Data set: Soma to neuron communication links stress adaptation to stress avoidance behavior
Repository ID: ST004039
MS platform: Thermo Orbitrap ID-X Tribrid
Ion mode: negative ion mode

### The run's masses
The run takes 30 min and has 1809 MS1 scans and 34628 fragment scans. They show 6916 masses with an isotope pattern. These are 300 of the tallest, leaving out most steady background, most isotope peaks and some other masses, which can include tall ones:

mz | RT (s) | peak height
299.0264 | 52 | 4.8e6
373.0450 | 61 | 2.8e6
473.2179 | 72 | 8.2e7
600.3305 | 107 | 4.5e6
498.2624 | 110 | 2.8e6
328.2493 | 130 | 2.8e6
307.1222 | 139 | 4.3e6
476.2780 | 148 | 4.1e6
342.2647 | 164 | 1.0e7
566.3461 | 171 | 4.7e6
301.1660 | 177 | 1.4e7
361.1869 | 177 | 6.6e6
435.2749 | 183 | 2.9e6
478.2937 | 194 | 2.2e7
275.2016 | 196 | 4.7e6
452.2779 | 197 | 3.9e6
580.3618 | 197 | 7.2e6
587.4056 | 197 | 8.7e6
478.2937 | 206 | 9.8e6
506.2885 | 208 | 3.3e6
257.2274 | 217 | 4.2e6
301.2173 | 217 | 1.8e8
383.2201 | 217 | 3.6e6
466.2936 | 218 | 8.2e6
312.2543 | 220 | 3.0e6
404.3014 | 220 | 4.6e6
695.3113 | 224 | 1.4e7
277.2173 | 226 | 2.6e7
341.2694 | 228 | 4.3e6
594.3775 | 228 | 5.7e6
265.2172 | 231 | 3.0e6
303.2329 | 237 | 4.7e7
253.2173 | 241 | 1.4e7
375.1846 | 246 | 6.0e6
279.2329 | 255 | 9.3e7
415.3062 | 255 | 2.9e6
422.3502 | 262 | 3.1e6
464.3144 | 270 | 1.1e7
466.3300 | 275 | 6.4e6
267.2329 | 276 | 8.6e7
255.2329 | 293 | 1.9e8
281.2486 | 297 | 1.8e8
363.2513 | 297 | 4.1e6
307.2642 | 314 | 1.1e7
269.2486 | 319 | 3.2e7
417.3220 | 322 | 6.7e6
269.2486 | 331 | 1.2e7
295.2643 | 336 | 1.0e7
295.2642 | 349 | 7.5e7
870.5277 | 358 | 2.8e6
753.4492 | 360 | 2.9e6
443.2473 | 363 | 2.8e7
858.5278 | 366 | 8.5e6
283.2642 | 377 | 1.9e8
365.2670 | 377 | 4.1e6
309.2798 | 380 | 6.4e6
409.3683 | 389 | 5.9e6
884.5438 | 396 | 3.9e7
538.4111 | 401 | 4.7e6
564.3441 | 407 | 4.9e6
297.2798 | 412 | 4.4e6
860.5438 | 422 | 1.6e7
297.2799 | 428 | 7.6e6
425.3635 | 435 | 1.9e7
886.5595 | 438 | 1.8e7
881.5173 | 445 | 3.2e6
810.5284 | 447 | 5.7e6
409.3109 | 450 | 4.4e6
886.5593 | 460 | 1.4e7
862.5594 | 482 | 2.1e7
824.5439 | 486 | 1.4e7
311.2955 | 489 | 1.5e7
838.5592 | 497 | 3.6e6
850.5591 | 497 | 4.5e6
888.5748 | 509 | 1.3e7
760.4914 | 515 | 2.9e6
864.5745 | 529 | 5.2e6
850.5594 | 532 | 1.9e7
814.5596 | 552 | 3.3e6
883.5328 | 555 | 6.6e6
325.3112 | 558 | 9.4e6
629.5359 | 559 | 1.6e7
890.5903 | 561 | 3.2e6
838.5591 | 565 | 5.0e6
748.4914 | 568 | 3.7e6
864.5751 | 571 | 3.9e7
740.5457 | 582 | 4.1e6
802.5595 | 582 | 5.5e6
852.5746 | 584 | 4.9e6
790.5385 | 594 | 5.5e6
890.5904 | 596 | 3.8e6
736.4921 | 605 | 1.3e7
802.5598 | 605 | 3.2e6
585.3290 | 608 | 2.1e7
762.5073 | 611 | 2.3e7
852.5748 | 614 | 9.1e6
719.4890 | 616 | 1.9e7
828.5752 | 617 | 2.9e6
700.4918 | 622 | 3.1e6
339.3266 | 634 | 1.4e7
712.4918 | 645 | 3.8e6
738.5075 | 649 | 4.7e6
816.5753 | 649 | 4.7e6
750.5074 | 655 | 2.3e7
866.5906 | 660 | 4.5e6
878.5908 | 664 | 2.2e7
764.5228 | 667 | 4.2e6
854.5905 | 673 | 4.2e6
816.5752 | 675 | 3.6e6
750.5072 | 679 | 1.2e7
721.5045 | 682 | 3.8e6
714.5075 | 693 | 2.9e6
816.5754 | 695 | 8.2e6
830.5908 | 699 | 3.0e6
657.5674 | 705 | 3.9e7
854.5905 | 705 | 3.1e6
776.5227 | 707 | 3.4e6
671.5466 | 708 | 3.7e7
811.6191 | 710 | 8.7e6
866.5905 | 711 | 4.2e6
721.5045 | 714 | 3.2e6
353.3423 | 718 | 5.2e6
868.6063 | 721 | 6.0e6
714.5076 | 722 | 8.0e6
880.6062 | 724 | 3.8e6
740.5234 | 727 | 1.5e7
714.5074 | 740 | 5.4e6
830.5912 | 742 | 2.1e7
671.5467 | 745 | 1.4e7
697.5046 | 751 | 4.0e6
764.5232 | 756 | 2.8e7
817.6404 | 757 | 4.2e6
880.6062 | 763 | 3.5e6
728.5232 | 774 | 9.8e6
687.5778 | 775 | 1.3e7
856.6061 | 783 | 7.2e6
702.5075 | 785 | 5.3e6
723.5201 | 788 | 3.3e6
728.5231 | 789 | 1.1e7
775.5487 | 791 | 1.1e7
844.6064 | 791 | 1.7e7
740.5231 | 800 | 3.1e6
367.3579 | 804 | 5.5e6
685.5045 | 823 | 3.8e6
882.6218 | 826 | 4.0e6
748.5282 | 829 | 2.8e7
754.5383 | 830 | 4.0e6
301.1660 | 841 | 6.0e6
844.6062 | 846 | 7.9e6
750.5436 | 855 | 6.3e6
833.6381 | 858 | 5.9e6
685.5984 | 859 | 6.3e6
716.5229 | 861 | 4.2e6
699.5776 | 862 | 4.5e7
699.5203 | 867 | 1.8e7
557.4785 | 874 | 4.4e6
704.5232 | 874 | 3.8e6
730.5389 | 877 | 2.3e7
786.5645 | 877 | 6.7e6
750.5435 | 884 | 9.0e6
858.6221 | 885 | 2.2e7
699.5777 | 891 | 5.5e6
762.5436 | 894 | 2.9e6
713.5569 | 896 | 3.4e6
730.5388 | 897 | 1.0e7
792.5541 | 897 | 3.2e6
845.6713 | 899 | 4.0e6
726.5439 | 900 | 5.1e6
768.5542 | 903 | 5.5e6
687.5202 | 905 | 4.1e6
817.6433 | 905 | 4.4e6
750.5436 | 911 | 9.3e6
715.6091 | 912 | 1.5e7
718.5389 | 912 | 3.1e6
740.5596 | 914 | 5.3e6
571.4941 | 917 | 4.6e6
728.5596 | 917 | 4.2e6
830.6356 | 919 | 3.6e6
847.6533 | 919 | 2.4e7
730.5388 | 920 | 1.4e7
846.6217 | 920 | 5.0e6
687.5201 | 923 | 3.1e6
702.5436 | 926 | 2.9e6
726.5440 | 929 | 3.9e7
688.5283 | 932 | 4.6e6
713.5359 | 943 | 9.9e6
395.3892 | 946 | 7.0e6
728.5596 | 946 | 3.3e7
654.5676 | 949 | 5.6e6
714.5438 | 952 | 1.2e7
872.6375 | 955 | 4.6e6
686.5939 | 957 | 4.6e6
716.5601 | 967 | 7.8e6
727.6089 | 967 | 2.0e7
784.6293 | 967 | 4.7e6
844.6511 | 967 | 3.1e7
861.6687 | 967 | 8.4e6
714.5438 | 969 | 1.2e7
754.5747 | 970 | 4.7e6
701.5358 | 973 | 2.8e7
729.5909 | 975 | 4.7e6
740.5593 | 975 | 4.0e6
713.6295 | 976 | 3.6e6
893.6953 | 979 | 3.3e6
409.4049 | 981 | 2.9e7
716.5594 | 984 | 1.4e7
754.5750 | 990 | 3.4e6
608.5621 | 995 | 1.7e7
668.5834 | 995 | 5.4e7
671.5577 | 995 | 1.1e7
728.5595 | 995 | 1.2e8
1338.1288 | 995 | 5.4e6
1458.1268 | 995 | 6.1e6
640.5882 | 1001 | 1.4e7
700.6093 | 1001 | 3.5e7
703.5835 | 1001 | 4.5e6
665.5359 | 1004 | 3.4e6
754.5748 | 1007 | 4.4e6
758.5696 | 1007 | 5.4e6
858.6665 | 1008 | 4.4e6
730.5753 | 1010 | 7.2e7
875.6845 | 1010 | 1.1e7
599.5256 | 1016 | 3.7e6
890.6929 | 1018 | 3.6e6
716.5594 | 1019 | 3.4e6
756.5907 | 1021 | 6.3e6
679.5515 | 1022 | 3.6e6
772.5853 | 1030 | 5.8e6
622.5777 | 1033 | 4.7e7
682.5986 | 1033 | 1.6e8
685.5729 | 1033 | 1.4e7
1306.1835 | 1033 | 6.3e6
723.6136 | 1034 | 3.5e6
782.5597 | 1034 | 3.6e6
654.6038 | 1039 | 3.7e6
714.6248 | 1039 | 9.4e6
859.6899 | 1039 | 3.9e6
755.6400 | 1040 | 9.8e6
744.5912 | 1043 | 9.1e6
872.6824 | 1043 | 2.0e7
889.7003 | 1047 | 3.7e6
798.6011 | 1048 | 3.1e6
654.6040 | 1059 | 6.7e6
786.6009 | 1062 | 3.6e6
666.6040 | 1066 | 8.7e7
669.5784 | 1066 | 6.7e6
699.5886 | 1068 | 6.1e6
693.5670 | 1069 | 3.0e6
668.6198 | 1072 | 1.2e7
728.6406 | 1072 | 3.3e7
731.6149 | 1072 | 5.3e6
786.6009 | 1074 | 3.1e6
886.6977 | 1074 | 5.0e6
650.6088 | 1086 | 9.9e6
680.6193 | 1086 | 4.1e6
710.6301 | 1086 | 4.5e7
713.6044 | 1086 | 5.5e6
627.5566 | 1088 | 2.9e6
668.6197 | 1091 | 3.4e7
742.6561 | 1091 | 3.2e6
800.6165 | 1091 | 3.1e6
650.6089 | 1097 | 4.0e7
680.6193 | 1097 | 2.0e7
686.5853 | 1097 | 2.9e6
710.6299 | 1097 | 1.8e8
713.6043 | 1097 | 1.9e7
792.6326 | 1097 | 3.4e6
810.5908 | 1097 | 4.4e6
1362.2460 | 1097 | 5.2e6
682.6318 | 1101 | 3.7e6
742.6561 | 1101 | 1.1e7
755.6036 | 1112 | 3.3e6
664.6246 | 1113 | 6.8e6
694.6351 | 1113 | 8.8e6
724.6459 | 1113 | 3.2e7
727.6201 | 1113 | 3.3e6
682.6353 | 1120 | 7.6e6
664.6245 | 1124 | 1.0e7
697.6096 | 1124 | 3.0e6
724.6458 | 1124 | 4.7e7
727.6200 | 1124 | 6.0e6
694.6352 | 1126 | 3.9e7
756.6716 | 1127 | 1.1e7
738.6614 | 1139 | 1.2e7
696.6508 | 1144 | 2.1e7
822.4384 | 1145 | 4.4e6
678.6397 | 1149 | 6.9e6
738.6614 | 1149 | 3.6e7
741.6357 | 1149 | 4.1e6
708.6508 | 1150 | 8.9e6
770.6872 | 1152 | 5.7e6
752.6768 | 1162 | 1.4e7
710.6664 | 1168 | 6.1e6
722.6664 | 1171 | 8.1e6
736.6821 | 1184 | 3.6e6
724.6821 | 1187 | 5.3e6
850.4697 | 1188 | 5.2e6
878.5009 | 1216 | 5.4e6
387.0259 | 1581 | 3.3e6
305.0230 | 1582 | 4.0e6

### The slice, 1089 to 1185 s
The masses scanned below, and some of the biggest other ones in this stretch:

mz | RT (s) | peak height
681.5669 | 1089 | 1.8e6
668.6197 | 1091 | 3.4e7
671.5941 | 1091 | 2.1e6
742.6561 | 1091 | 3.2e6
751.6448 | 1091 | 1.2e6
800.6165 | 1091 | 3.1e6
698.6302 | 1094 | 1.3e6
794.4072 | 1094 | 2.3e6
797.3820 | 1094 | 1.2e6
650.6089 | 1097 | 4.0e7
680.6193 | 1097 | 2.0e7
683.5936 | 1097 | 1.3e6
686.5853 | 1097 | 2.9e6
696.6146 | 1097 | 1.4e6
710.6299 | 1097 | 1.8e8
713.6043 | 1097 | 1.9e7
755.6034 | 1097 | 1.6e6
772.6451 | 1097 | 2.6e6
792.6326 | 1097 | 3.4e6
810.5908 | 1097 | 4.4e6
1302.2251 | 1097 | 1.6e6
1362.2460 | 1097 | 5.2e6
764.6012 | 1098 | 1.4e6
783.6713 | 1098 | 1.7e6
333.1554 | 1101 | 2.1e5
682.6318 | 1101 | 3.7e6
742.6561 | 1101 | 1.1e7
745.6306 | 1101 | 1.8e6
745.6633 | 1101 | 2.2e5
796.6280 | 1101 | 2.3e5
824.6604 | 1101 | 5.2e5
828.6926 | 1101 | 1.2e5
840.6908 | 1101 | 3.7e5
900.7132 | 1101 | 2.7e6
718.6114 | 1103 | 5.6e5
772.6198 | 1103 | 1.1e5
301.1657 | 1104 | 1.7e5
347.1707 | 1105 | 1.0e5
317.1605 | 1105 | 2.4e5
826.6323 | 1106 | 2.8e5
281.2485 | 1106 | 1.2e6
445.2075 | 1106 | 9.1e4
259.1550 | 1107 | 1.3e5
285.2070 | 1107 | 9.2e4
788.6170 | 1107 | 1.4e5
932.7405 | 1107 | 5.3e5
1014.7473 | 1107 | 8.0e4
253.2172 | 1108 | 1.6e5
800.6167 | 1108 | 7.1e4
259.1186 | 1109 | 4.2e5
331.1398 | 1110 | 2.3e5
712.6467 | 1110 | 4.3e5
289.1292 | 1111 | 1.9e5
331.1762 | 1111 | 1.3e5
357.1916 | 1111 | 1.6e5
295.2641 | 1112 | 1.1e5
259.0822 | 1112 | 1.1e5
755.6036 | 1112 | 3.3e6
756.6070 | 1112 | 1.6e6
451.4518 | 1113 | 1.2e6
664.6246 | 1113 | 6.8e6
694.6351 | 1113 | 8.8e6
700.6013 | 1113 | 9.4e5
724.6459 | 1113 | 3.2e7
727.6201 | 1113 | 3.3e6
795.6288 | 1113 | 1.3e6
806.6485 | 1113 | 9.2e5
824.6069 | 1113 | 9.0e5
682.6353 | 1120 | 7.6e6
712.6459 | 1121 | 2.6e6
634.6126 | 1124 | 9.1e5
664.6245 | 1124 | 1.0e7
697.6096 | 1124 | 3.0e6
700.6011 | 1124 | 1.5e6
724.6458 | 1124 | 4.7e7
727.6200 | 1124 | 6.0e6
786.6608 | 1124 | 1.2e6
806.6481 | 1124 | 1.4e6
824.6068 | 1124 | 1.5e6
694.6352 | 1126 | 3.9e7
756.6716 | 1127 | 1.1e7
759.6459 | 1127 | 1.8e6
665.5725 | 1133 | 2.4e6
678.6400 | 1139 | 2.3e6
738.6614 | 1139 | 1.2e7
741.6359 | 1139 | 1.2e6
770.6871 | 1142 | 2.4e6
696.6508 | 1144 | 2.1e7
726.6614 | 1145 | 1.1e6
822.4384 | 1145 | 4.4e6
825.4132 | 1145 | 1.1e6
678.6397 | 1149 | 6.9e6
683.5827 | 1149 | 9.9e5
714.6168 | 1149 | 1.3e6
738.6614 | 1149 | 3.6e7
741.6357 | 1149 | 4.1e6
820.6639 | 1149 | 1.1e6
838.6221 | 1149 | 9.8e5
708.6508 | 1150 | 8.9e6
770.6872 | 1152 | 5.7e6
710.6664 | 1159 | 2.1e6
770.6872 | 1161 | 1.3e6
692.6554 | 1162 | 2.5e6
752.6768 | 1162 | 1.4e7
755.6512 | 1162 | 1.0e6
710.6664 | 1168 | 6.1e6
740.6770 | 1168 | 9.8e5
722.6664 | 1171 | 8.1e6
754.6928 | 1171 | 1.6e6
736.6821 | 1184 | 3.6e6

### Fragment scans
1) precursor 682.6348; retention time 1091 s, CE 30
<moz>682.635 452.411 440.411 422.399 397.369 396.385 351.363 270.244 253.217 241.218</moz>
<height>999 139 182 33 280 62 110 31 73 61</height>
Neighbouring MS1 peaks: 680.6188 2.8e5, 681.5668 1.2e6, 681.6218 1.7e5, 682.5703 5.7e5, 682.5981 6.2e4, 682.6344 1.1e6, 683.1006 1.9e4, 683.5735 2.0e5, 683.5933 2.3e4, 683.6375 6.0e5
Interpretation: The ion is C42H84NO5-. Likely class: Sphingolipids.
Assigned peaks:
  682.635 C42H84NO5- (precursor)
  452.411 C28H54NO3-
  440.411 C27H54NO3-
  397.369 C25H49O3-
  396.385 C25H50NO2-
  351.363 C24H47O-
  270.244 C16H32NO2-
  253.217 C16H29O2-
  241.218 C15H29O2-

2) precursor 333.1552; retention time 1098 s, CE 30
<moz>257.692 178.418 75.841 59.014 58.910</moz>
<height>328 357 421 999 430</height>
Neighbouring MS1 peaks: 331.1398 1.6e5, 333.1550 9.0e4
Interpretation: The ion is C15H25O8-. This scan alone may not settle the call. Much of the strong signal is not assigned to this ion.

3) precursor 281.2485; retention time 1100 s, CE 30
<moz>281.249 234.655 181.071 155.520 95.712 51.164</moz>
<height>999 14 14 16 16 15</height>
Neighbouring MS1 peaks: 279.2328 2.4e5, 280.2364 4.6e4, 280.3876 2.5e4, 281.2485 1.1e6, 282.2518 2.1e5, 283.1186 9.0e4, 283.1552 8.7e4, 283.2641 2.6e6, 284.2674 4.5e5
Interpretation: Tentative composition C18H33O2-. This scan alone may not settle the call.

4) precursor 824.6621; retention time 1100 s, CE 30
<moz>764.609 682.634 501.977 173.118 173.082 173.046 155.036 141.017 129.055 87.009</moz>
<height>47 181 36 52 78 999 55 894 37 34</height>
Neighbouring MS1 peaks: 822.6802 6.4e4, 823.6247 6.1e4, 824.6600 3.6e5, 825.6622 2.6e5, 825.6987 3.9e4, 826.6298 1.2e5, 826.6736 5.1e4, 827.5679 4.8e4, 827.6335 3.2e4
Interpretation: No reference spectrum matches. Formula: undetermined.

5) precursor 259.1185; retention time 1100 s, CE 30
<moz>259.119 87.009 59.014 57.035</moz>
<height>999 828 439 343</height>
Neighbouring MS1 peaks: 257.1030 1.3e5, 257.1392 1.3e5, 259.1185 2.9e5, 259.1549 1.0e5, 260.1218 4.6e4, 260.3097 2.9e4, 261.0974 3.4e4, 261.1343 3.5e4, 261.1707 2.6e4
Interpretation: The ion is C12H19O6-.
Assigned peaks:
  259.119 C12H19O6- (precursor)
  87.009 C3H3O3-
  59.014 C2H3O2-
  57.035 C3H5O-

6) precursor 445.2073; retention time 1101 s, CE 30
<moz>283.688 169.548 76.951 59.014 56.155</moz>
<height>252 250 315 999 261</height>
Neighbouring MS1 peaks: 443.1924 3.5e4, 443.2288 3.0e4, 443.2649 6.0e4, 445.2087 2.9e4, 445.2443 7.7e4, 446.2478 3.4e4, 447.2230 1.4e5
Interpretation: Tentative composition C21H33O10-. This scan alone may not settle the call. Much of the strong signal is not assigned to this ion. The spectrum may be mixed.

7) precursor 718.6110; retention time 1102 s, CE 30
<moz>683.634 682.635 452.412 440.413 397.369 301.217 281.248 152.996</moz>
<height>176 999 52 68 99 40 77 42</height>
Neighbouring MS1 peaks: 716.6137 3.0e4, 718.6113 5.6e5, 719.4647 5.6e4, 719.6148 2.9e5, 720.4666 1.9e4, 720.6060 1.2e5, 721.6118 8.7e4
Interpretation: Lipid Cer 42:0;O4 (C42H85NO5, [M+Cl]-); chains and positions are not fixed.
Assigned peaks:
  682.635 C42H84NO5- (loss of HCl)
  397.369 C25H49O3-
  281.248 C18H33O2-
  152.996 C4H6ClO4-

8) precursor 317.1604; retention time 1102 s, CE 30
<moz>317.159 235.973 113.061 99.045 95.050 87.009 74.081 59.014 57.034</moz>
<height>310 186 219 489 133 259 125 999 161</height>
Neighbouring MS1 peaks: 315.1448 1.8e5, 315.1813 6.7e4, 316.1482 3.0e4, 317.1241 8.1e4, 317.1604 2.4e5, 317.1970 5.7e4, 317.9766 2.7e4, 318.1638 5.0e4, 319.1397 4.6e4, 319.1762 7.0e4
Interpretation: The ion is C15H25O7-.
Assigned peaks:
  317.159 C15H25O7- (precursor)
  113.061 C6H9O2-
  99.045 C5H7O2-
  95.050 C6H7O-
  87.009 C3H3O3-
  59.014 C2H3O2-
  57.034 C3H5O-

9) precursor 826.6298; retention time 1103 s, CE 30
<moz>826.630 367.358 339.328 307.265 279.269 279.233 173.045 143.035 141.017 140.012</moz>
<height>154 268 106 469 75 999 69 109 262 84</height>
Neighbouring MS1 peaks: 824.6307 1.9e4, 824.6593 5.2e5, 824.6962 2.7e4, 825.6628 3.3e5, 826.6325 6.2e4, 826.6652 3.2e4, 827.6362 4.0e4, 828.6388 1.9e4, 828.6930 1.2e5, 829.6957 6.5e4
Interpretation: [M-H]- of PE 42:2, C47H90NO8P (rule-based lipid annotation).
Assigned peaks:
  826.630 C47H89NO8P- (precursor)
  367.358 C24H47O2-
  339.328 C22H43O2-
  307.265 C20H35O2-
  279.269 C19H35O-
  279.233 C18H31O2-
  173.045 C7H9O5-
  143.035 C6H7O4-
  140.012 C2H7NO4P-

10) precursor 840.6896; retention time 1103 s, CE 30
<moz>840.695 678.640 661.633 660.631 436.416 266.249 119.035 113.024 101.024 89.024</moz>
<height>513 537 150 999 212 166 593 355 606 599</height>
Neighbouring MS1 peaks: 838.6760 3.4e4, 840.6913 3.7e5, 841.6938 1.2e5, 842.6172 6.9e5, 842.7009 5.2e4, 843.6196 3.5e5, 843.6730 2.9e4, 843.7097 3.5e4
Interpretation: C49H94NO9-; most likely C49H95NO9 as [M-H]-. No structure assigned.
Assigned peaks:
  840.695 C49H94NO9- (precursor)
  678.640 C43H84NO4-
  660.631 C43H82NO3-
  436.416 C28H54NO2-
  266.249 C17H32NO-
  119.035 C4H7O4-
  113.024 C5H5O3-
  101.024 C4H5O3-
  89.024 C3H5O3-

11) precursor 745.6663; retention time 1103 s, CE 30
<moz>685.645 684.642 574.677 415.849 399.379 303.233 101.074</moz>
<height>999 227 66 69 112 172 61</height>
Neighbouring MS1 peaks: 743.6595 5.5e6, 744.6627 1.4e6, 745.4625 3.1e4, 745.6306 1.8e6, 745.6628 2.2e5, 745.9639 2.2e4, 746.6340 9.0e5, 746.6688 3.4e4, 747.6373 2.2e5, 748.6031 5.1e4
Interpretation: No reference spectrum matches. Formula candidates: C43H89N2O7-, score 0.16. Mass differences fit C2H4O2 to 685.645. The spectrum may be mixed.

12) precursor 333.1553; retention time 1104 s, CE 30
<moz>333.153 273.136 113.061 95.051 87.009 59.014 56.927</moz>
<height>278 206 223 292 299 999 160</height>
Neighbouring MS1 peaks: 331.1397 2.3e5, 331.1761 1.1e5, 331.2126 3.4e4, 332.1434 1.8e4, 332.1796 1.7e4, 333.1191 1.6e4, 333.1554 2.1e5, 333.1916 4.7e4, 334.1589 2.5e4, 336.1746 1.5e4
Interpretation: The ion is C15H25O8-.
Assigned peaks:
  333.153 C15H25O8- (precursor)
  113.061 C6H9O2-
  95.051 C6H7O-
  87.009 C3H3O3-
  59.014 C2H3O2-

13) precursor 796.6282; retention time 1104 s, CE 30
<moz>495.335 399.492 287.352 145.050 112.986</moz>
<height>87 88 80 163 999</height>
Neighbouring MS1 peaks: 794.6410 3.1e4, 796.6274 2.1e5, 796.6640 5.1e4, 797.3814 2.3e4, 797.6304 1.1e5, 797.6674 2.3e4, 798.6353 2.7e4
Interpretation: Appears at about the same time as scan 7, and together they fit one molecule, C42H85NO5, as [M+Cl]- there and [M+CF3COO]- here. That would make the ion C44H85F3NO7-.
Assigned peaks:
  145.050 C6H9O4-
  112.986 C2F3O2-

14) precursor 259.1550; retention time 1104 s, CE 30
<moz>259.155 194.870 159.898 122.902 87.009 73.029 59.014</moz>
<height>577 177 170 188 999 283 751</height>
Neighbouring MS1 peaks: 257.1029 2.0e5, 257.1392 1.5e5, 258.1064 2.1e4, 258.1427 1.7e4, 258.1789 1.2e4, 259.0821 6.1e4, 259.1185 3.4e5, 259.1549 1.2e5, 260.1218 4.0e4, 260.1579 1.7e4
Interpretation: The ion is C13H23O5-.
Assigned peaks:
  259.155 C13H23O5- (precursor)
  87.009 C3H3O3-
  73.029 C3H5O2-
  59.014 C2H3O2-

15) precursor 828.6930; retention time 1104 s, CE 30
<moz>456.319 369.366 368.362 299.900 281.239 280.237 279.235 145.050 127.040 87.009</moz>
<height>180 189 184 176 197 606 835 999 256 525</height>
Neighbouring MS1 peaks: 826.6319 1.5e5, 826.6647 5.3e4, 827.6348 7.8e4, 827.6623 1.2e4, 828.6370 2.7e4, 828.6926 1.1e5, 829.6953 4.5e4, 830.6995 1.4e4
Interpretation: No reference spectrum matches. Formula: undetermined.

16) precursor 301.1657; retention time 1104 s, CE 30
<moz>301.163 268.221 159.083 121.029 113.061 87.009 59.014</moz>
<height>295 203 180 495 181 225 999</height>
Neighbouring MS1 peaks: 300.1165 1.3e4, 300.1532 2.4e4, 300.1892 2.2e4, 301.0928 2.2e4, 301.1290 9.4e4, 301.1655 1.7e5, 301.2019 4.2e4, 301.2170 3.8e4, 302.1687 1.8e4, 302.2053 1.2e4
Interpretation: The ion is C15H25O6-.
Assigned peaks:
  301.163 C15H25O6- (precursor)
  121.029 C7H5O2-
  113.061 C6H9O2-
  87.009 C3H3O3-
  59.014 C2H3O2-

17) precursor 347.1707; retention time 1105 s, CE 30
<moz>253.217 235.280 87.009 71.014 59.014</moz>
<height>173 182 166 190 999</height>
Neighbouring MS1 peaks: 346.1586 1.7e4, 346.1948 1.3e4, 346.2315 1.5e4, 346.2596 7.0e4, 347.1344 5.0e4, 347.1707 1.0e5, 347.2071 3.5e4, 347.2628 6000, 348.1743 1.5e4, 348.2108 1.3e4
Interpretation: The ion is C16H27O8-.
Assigned peaks:
  87.009 C3H3O3-
  71.014 C3H3O2-
  59.014 C2H3O2-

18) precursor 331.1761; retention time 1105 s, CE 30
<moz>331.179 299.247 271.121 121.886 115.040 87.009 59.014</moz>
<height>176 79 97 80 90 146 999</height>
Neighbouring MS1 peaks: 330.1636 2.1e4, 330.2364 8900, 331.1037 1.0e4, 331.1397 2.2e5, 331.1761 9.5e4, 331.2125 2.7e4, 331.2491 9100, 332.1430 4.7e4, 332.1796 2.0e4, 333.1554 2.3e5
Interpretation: The ion is C16H27O7-.
Assigned peaks:
  331.179 C16H27O7- (precursor)
  115.040 C5H7O3-
  87.009 C3H3O3-
  59.014 C2H3O2-

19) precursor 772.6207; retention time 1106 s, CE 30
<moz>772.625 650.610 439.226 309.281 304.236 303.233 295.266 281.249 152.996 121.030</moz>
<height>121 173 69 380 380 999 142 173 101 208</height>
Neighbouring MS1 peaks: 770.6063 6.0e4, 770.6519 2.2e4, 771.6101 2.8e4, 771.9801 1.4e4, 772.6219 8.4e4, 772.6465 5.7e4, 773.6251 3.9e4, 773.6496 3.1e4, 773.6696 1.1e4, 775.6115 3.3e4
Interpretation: C44H87NO7P-; most likely C44H88NO7P as [M-H]-. No structure assigned. Likely class: Glycerophospholipids.
Assigned peaks:
  772.625 C44H87NO7P- (precursor)
  650.610 C41H80NO4-
  303.233 C20H31O2-
  281.249 C18H33O2-
  152.996 C3H6O5P-
  121.030 C7H5O2-

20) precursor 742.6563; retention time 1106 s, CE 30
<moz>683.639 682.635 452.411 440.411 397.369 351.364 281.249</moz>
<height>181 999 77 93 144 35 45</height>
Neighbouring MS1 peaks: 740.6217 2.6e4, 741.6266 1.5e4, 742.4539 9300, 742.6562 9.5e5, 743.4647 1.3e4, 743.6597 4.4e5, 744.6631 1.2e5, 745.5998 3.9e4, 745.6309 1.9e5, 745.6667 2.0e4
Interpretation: Lipid Cer 42:0;O4 (C42H85NO5, [M+CH3COO]-); chains and positions are not fixed.
Assigned peaks:
  682.635 C42H84NO5- (loss of C2H4O2)
  452.411 C28H54NO3-
  440.411 C27H54NO3-
  397.369 C25H49O3-
  281.249 C18H33O2-

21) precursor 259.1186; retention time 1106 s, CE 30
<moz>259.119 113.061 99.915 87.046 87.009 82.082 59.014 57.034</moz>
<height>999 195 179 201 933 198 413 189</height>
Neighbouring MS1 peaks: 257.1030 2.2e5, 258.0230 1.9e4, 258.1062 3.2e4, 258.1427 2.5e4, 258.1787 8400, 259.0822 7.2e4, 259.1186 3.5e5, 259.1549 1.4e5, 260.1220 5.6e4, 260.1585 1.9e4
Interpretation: The ion is C12H19O6-.
Assigned peaks:
  259.119 C12H19O6- (precursor)
  113.061 C6H9O2-
  87.046 C4H7O2-
  87.009 C3H3O3-
  59.014 C2H3O2-
  57.034 C3H5O-

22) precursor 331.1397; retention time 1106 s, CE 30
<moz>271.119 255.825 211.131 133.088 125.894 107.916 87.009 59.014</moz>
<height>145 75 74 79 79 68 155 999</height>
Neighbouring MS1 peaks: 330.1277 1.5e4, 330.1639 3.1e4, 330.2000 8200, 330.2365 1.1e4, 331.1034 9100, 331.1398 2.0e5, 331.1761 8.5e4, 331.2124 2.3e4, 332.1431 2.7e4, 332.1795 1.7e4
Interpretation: The ion is C15H23O8-.
Assigned peaks:
  271.119 C13H19O6- (loss of C2H4O2)
  133.088 C6H13O3-
  87.009 C3H3O3-
  59.014 C2H3O2-

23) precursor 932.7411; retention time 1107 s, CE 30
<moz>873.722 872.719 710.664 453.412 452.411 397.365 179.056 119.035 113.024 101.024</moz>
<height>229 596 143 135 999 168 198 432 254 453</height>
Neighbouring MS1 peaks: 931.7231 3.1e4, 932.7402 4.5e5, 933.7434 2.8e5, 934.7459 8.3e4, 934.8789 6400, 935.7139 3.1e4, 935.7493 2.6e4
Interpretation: C52H102NO12-; most likely C50H99NO10 as [M+CH3COO]-. No structure assigned.
Assigned peaks:
  872.719 C50H98NO10- (loss of C2H4O2)
  452.411 C28H54NO3-
  179.056 C6H11O6-
  119.035 C4H7O4-
  113.024 C5H5O3-
  101.024 C4H5O3-

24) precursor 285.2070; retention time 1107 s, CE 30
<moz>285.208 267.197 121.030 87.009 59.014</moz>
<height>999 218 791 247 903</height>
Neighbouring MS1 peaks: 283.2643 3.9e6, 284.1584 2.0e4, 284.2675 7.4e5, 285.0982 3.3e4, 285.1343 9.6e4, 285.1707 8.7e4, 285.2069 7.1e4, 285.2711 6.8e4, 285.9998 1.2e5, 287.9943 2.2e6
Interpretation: The ion is C16H29O4-.
Assigned peaks:
  285.208 C16H29O4- (precursor)
  267.197 C16H27O3- (loss of H2O)
  121.030 C7H5O2-
  87.009 C3H3O3-
  59.014 C2H3O2-

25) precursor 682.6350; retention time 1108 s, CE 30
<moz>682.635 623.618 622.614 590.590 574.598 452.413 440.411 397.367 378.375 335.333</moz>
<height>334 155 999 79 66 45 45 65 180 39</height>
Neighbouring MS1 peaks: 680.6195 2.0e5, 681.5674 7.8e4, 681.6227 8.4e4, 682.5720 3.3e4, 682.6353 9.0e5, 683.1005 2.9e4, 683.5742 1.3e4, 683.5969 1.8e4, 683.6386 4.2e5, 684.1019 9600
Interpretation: The ion is C42H84NO5-.
Assigned peaks:
  682.635 C42H84NO5- (precursor)
  622.614 C40H80NO3- (loss of C2H4O2)
  590.590 C39H76NO2- (loss of C3H8O3)
  440.411 C27H54NO3-
  378.375 C25H48NO-

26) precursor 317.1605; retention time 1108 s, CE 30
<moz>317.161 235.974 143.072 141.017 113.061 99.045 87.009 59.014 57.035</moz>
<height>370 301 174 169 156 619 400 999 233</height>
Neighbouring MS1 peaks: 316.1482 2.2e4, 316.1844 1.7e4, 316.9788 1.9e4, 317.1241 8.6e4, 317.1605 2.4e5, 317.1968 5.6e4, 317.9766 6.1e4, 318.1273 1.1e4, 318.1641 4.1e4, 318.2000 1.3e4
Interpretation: Tentative composition C15H25O7-.
Assigned peaks:
  317.161 C15H25O7- (precursor)
  143.072 C7H11O3-
  113.061 C6H9O2-
  99.045 C5H7O2-
  87.009 C3H3O3-
  59.014 C2H3O2-
  57.035 C3H5O-

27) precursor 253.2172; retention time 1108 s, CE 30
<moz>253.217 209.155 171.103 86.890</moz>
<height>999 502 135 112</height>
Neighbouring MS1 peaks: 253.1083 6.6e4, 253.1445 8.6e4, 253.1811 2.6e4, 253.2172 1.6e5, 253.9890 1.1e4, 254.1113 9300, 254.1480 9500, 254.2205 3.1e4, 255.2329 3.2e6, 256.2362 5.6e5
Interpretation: The ion is C16H29O2-. Possibly formed in the source.
Assigned peaks:
  253.217 C16H29O2- (precursor)
  209.155 C13H21O2- (loss of C3H8)

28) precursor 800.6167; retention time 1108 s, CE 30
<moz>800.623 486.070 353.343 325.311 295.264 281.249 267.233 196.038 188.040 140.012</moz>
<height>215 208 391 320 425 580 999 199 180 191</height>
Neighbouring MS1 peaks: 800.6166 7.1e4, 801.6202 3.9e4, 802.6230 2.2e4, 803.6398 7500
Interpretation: Fragments are those of a phosphatidylethanolamine. Mass fits PE 40:1, C45H88NO8P, as [M-H]-.
Assigned peaks:
  800.623 C45H87NO8P- (precursor)
  353.343 C23H45O2-
  325.311 C21H41O2-
  295.264 C19H35O2-
  281.249 C18H33O2-
  267.233 C17H31O2-
  196.038 C5H11NO5P-
  140.012 C2H7NO4P-

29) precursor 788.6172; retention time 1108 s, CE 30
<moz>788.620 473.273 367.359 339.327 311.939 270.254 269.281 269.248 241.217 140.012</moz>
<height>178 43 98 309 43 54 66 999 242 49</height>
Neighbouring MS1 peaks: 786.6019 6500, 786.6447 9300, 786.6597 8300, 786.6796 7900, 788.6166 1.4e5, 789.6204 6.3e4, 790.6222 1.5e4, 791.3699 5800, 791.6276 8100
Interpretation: Fragments are those of a phosphatidylethanolamine. Mass fits PE 17:0_22:0, C44H88NO8P, as [M-H]-.
Assigned peaks:
  788.620 C44H87NO8P- (precursor)
  367.359 C24H47O2-
  339.327 C22H43O2-
  269.248 C17H33O2-
  241.217 C15H29O2-
  140.012 C2H7NO4P-

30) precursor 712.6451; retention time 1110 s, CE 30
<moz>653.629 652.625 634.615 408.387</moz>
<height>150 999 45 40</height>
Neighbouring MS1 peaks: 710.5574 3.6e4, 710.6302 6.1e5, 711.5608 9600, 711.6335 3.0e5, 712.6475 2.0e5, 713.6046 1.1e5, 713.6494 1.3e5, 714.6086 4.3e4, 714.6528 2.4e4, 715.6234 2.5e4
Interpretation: C43H86NO6-; most likely C41H83NO4 as [M+CH3COO]-. No structure assigned. Likely class: Sphingolipids.
Assigned peaks:
  652.625 C41H82NO4- (loss of C2H4O2)
  634.615 C41H80NO3- (loss of C2H6O3)

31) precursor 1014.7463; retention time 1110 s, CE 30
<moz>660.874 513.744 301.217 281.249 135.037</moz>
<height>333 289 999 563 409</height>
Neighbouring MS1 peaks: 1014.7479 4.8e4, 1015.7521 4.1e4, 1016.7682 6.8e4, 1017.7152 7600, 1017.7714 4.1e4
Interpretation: Tentative composition C58H106NNaO9P-. Another ion of the same compound would help confirm this.
Assigned peaks:
  301.217 C20H29O2-
  281.249 C18H33O2-

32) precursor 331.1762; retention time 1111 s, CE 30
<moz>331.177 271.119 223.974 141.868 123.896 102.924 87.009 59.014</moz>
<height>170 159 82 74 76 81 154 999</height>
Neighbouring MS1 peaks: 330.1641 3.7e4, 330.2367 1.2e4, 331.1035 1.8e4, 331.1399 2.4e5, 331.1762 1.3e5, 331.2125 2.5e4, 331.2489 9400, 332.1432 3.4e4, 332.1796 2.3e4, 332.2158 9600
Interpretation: The ion is C16H27O7-.
Assigned peaks:
  331.177 C16H27O7- (precursor)
  271.119 C13H19O6- (loss of C3H8O)
  87.009 C3H3O3-
  59.014 C2H3O2-

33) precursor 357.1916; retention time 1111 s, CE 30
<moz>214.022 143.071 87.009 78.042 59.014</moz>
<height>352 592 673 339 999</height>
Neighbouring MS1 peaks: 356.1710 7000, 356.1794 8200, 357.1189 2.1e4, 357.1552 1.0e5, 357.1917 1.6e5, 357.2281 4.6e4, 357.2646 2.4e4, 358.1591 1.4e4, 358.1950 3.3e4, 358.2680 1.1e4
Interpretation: The ion is C18H29O7-.
Assigned peaks:
  143.071 C7H11O3-
  87.009 C3H3O3-
  59.014 C2H3O2-

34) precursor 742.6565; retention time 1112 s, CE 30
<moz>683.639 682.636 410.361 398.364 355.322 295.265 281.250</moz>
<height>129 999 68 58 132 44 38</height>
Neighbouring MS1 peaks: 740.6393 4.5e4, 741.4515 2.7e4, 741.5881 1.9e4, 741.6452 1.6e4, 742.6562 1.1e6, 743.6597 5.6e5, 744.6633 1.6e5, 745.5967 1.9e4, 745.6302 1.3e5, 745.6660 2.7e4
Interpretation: Lipid Cer 42:0;O4 (C42H85NO5, [M+CH3COO]-); chains and positions are not fixed.
Assigned peaks:
  682.636 C42H84NO5- (loss of C2H4O2)
  398.364 C24H48NO3-
  355.322 C22H43O3-

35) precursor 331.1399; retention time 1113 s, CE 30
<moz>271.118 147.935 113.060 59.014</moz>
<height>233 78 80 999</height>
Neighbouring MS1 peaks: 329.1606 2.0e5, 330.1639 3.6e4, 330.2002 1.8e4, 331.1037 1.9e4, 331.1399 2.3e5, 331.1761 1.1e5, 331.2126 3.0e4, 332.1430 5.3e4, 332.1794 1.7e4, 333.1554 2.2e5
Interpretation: The ion is C15H23O8-.
Assigned peaks:
  271.118 C13H19O6- (loss of C2H4O2)
  113.060 C6H9O2-
  59.014 C2H3O2-

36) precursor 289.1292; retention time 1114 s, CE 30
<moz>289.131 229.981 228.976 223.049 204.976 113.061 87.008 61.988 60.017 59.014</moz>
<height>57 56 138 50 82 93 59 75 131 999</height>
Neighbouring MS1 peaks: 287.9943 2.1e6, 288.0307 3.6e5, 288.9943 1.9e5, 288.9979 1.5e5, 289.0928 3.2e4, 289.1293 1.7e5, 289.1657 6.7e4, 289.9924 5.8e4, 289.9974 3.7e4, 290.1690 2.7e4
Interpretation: The ion is C13H21O7-. Another ion of the same compound would help confirm this.
Assigned peaks:
  289.131 C13H21O7- (precursor)
  113.061 C6H9O2-
  87.008 C3H3O3-
  59.014 C2H3O2-

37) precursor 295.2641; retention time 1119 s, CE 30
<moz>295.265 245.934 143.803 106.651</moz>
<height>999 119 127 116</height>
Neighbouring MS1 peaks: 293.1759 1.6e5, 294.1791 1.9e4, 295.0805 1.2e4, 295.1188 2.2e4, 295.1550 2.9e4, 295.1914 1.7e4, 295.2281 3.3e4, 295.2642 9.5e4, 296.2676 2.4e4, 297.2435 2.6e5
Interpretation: Tentative composition C19H35O2-. Possibly formed in the source. The spectrum may be mixed.

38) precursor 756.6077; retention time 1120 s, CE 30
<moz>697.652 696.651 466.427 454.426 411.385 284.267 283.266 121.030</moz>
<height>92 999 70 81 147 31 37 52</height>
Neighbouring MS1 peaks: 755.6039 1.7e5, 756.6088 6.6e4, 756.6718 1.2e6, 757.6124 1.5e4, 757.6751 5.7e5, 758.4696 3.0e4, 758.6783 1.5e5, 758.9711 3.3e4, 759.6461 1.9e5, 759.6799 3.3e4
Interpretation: Tentative composition C44H83O9-. What was isolated is the M+1 isotope of that ion. The spectrum may be mixed.

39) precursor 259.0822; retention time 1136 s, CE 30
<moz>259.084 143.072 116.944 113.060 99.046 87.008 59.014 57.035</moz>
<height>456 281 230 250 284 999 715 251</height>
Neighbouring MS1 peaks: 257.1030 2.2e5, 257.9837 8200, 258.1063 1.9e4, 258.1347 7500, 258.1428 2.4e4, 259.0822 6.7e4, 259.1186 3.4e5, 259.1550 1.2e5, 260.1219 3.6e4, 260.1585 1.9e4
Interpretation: The ion is C11H15O7-.
Assigned peaks:
  259.084 C11H15O7- (precursor)
  143.072 C7H11O3-
  113.060 C6H9O2-
  99.046 C5H7O2-
  87.008 C3H3O3-
  59.014 C2H3O2-
  57.035 C3H5O-

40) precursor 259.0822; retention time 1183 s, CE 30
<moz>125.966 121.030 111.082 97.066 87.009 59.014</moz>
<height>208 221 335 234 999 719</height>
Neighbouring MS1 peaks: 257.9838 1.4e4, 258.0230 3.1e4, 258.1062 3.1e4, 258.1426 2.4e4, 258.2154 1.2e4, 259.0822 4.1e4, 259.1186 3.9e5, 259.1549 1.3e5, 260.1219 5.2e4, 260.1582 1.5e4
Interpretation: The ion is C11H15O7-.
Assigned peaks:
  121.030 C7H5O2-
  111.082 C7H11O-
  97.066 C6H9O-
  87.009 C3H3O3-
  59.014 C2H3O2-

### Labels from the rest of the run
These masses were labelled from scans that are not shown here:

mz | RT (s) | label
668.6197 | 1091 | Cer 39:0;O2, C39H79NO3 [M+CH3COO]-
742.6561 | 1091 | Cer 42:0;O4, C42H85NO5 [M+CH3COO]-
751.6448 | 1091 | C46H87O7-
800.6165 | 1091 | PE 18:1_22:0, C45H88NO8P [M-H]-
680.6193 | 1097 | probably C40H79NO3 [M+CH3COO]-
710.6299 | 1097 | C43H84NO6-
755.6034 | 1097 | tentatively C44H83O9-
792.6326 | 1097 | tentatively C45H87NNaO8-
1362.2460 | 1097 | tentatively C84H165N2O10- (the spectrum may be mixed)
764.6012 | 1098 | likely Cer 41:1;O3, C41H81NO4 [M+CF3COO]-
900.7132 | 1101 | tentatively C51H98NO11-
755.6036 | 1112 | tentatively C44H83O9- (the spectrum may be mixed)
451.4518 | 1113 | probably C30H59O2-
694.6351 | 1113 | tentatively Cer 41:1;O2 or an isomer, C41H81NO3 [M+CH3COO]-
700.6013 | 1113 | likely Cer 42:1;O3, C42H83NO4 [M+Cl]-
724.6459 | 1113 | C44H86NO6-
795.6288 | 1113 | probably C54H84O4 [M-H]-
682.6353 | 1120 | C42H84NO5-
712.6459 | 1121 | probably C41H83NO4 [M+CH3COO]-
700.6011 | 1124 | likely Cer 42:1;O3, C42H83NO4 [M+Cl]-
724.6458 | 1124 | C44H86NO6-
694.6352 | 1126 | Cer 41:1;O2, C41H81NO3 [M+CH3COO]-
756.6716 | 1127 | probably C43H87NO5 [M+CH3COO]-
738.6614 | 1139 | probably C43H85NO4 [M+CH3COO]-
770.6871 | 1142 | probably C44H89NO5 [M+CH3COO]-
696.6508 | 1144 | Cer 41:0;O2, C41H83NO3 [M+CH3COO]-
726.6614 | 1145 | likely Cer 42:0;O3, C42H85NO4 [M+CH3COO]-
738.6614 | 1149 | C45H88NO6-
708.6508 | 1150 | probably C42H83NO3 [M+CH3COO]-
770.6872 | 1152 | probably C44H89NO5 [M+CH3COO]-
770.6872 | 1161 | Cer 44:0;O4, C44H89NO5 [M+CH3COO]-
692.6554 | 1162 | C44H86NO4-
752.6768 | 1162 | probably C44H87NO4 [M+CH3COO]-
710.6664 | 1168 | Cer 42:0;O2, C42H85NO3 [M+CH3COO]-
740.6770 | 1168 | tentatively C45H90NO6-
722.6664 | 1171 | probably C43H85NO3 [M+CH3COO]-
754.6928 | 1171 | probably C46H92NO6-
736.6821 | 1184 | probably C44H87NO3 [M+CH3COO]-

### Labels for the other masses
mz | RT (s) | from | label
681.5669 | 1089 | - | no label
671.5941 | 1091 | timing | probably [M+NO3]- of the molecule that gives 668.6197 (Cer 39:0;O2)
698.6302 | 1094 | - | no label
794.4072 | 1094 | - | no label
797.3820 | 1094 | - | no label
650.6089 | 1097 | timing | probably [M-H]- of the molecule that gives 764.6012 (likely Cer 41:1;O3)
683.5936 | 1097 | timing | probably [M+NO3]- of the molecule that gives 680.6193 (C40H79NO3)
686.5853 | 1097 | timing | probably [M+Cl]- of the molecule that gives 764.6012 (likely Cer 41:1;O3)
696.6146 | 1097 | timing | probably [M+HCOO]- of the molecule that gives 764.6012 (likely Cer 41:1;O3)
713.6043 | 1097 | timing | probably [M+NO3]- of the molecule that gives 764.6012 (likely Cer 41:1;O3)
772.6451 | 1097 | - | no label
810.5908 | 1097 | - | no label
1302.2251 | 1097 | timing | probably [2M-H]- of the molecule that gives 764.6012 (likely Cer 41:1;O3)
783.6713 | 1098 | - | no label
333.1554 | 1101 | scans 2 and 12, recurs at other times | probably C15H25O8- (the spectrum may be mixed) (perhaps background, or a peak's tail)
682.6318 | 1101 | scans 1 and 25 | C42H84NO5-
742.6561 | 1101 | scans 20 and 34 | Cer 42:0;O4, C42H85NO5 [M+CH3COO]-
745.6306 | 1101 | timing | probably [M+NO3]- of the molecule that gives 742.6561 (Cer 42:0;O4)
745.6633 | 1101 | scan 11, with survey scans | probably an isotope peak of 742.6561
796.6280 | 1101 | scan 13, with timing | probably [M+CF3COO]- of the molecule that gives 742.6561 (Cer 42:0;O4)
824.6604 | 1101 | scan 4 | no label
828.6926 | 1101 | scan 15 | no label
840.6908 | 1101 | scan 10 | probably C49H95NO9 [M-H]-
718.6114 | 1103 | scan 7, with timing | probably [M+Cl]- of the molecule that gives 742.6561 (Cer 42:0;O4)
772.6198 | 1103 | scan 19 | probably C44H88NO7P [M-H]-
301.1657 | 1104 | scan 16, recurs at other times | C15H25O6- (perhaps background, or a peak's tail)
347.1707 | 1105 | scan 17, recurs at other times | C16H27O8- (perhaps background, or a peak's tail)
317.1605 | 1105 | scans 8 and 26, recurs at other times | C15H25O7- (perhaps background, or a peak's tail)
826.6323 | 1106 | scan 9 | PE 42:2, C47H90NO8P [M-H]-
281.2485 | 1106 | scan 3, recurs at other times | tentatively C18H33O2- (perhaps background, or a peak's tail)
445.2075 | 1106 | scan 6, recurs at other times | tentatively C21H33O10- (the spectrum may be mixed) (perhaps background, or a peak's tail)
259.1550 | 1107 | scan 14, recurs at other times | C13H23O5- (perhaps background, or a peak's tail)
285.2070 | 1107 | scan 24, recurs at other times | C16H29O4- (perhaps background, or a peak's tail)
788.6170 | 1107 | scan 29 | PE 17:0_22:0, C44H88NO8P [M-H]-
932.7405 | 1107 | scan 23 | probably C50H99NO10 [M+CH3COO]-
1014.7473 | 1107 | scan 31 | tentatively C58H106NNaO9P-
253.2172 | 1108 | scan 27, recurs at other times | C16H29O2- (perhaps background, or a peak's tail)
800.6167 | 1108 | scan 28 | PE 40:1, C45H88NO8P [M-H]-
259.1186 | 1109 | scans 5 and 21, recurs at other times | C12H19O6- (perhaps background, or a peak's tail)
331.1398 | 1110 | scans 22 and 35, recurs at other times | C15H23O8- (perhaps background, or a peak's tail)
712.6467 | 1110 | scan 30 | probably C41H83NO4 [M+CH3COO]-
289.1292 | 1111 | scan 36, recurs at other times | probably C13H21O7- (perhaps background, or a peak's tail)
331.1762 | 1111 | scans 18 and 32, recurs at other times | C16H27O7- (perhaps background, or a peak's tail)
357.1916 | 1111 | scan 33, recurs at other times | C18H29O7- (perhaps background, or a peak's tail)
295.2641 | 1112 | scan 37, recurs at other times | tentatively C19H35O2- (the spectrum may be mixed) (perhaps background, or a peak's tail)
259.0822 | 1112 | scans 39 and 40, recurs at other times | C11H15O7- (perhaps background, or a peak's tail)
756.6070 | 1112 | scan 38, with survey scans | probably an isotope peak of 755.6036
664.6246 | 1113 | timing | probably [M-H]- of the molecule that gives 700.6013 (likely Cer 42:1;O3)
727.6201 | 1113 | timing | probably [M+NO3]- of the molecule that gives 700.6013 (likely Cer 42:1;O3)
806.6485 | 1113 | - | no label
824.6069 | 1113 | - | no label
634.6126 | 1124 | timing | probably [M-H]- of the molecule that gives 694.6352 (Cer 41:1;O2)
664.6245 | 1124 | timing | probably [M-H]- of the molecule that gives 700.6011 (likely Cer 42:1;O3)
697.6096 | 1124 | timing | probably [M+NO3]- of the molecule that gives 694.6352 (Cer 41:1;O2)
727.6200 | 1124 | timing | probably [M+NO3]- of the molecule that gives 700.6011 (likely Cer 42:1;O3)
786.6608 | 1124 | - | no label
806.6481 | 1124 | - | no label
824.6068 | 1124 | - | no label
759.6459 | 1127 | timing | probably [M+NO3]- of the molecule that gives 756.6716 (C43H87NO5)
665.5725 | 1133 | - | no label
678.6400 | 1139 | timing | probably [M-H]- of the molecule that gives 738.6614 (C43H85NO4)
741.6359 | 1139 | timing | probably [M+NO3]- of the molecule that gives 738.6614 (C43H85NO4)
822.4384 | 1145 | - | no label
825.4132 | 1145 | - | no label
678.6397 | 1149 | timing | probably [M-H]- of the molecule that gives 738.6614 (C43H85NO4)
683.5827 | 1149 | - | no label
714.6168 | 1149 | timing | probably [M+Cl]- of the molecule that gives 738.6614 (C43H85NO4)
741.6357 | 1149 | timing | probably [M+NO3]- of the molecule that gives 738.6614 (C43H85NO4)
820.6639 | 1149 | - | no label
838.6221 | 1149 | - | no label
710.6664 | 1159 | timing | probably [M-H]- of the molecule that gives 770.6872 (Cer 44:0;O4)
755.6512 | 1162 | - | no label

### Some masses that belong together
- At 1091 s, 2 masses probably come from one molecule, Cer 39:0;O2 (C39H79NO3): 668.6197 [M+CH3COO]- and 671.5941 [M+NO3]-.
- At 1097 s, 2 masses probably come from one molecule, C40H79NO3: 680.6193 [M+CH3COO]- and 683.5936 [M+NO3]-.
- At 1098 s, 6 masses probably come from one molecule, likely Cer 41:1;O3 (C41H81NO4): 764.6012 [M+CF3COO]-, 650.6089 [M-H]-, 696.6146 [M+HCOO]-, 686.5853 [M+Cl]-, 713.6043 [M+NO3]- and 1302.2251 [2M-H]-.
- At 1101 s, 4 masses probably come from one molecule, Cer 42:0;O4 (C42H85NO5): 742.6561 [M+CH3COO]-, 718.6114 [M+Cl]-, 745.6306 [M+NO3]- and 796.6280 [M+CF3COO]-.
- At 1113 s, 3 masses probably come from one molecule, likely Cer 42:1;O3 (C42H83NO4): 700.6013 [M+Cl]-, 664.6246 [M-H]- and 727.6201 [M+NO3]-.
- At 1124 s, 3 masses probably come from one molecule, likely Cer 42:1;O3 (C42H83NO4): 700.6011 [M+Cl]-, 664.6245 [M-H]- and 727.6200 [M+NO3]-.
- At 1126 s, 3 masses probably come from one molecule, Cer 41:1;O2 (C41H81NO3): 694.6352 [M+CH3COO]-, 634.6126 [M-H]- and 697.6096 [M+NO3]-.
- At 1127 s, 2 masses probably come from one molecule, C43H87NO5: 756.6716 [M+CH3COO]- and 759.6459 [M+NO3]-.
- At 1139 s, 3 masses probably come from one molecule, C43H85NO4: 738.6614 [M+CH3COO]-, 678.6400 [M-H]- and 741.6359 [M+NO3]-.
- At 1149 s, 4 masses probably come from one molecule, C43H85NO4: 738.6614 [M+CH3COO]-, 678.6397 [M-H]-, 714.6168 [M+Cl]- and 741.6357 [M+NO3]-.
- At 1161 s, 2 masses probably come from one molecule, Cer 44:0;O4 (C44H89NO5): 770.6872 [M+CH3COO]- and 710.6664 [M-H]-.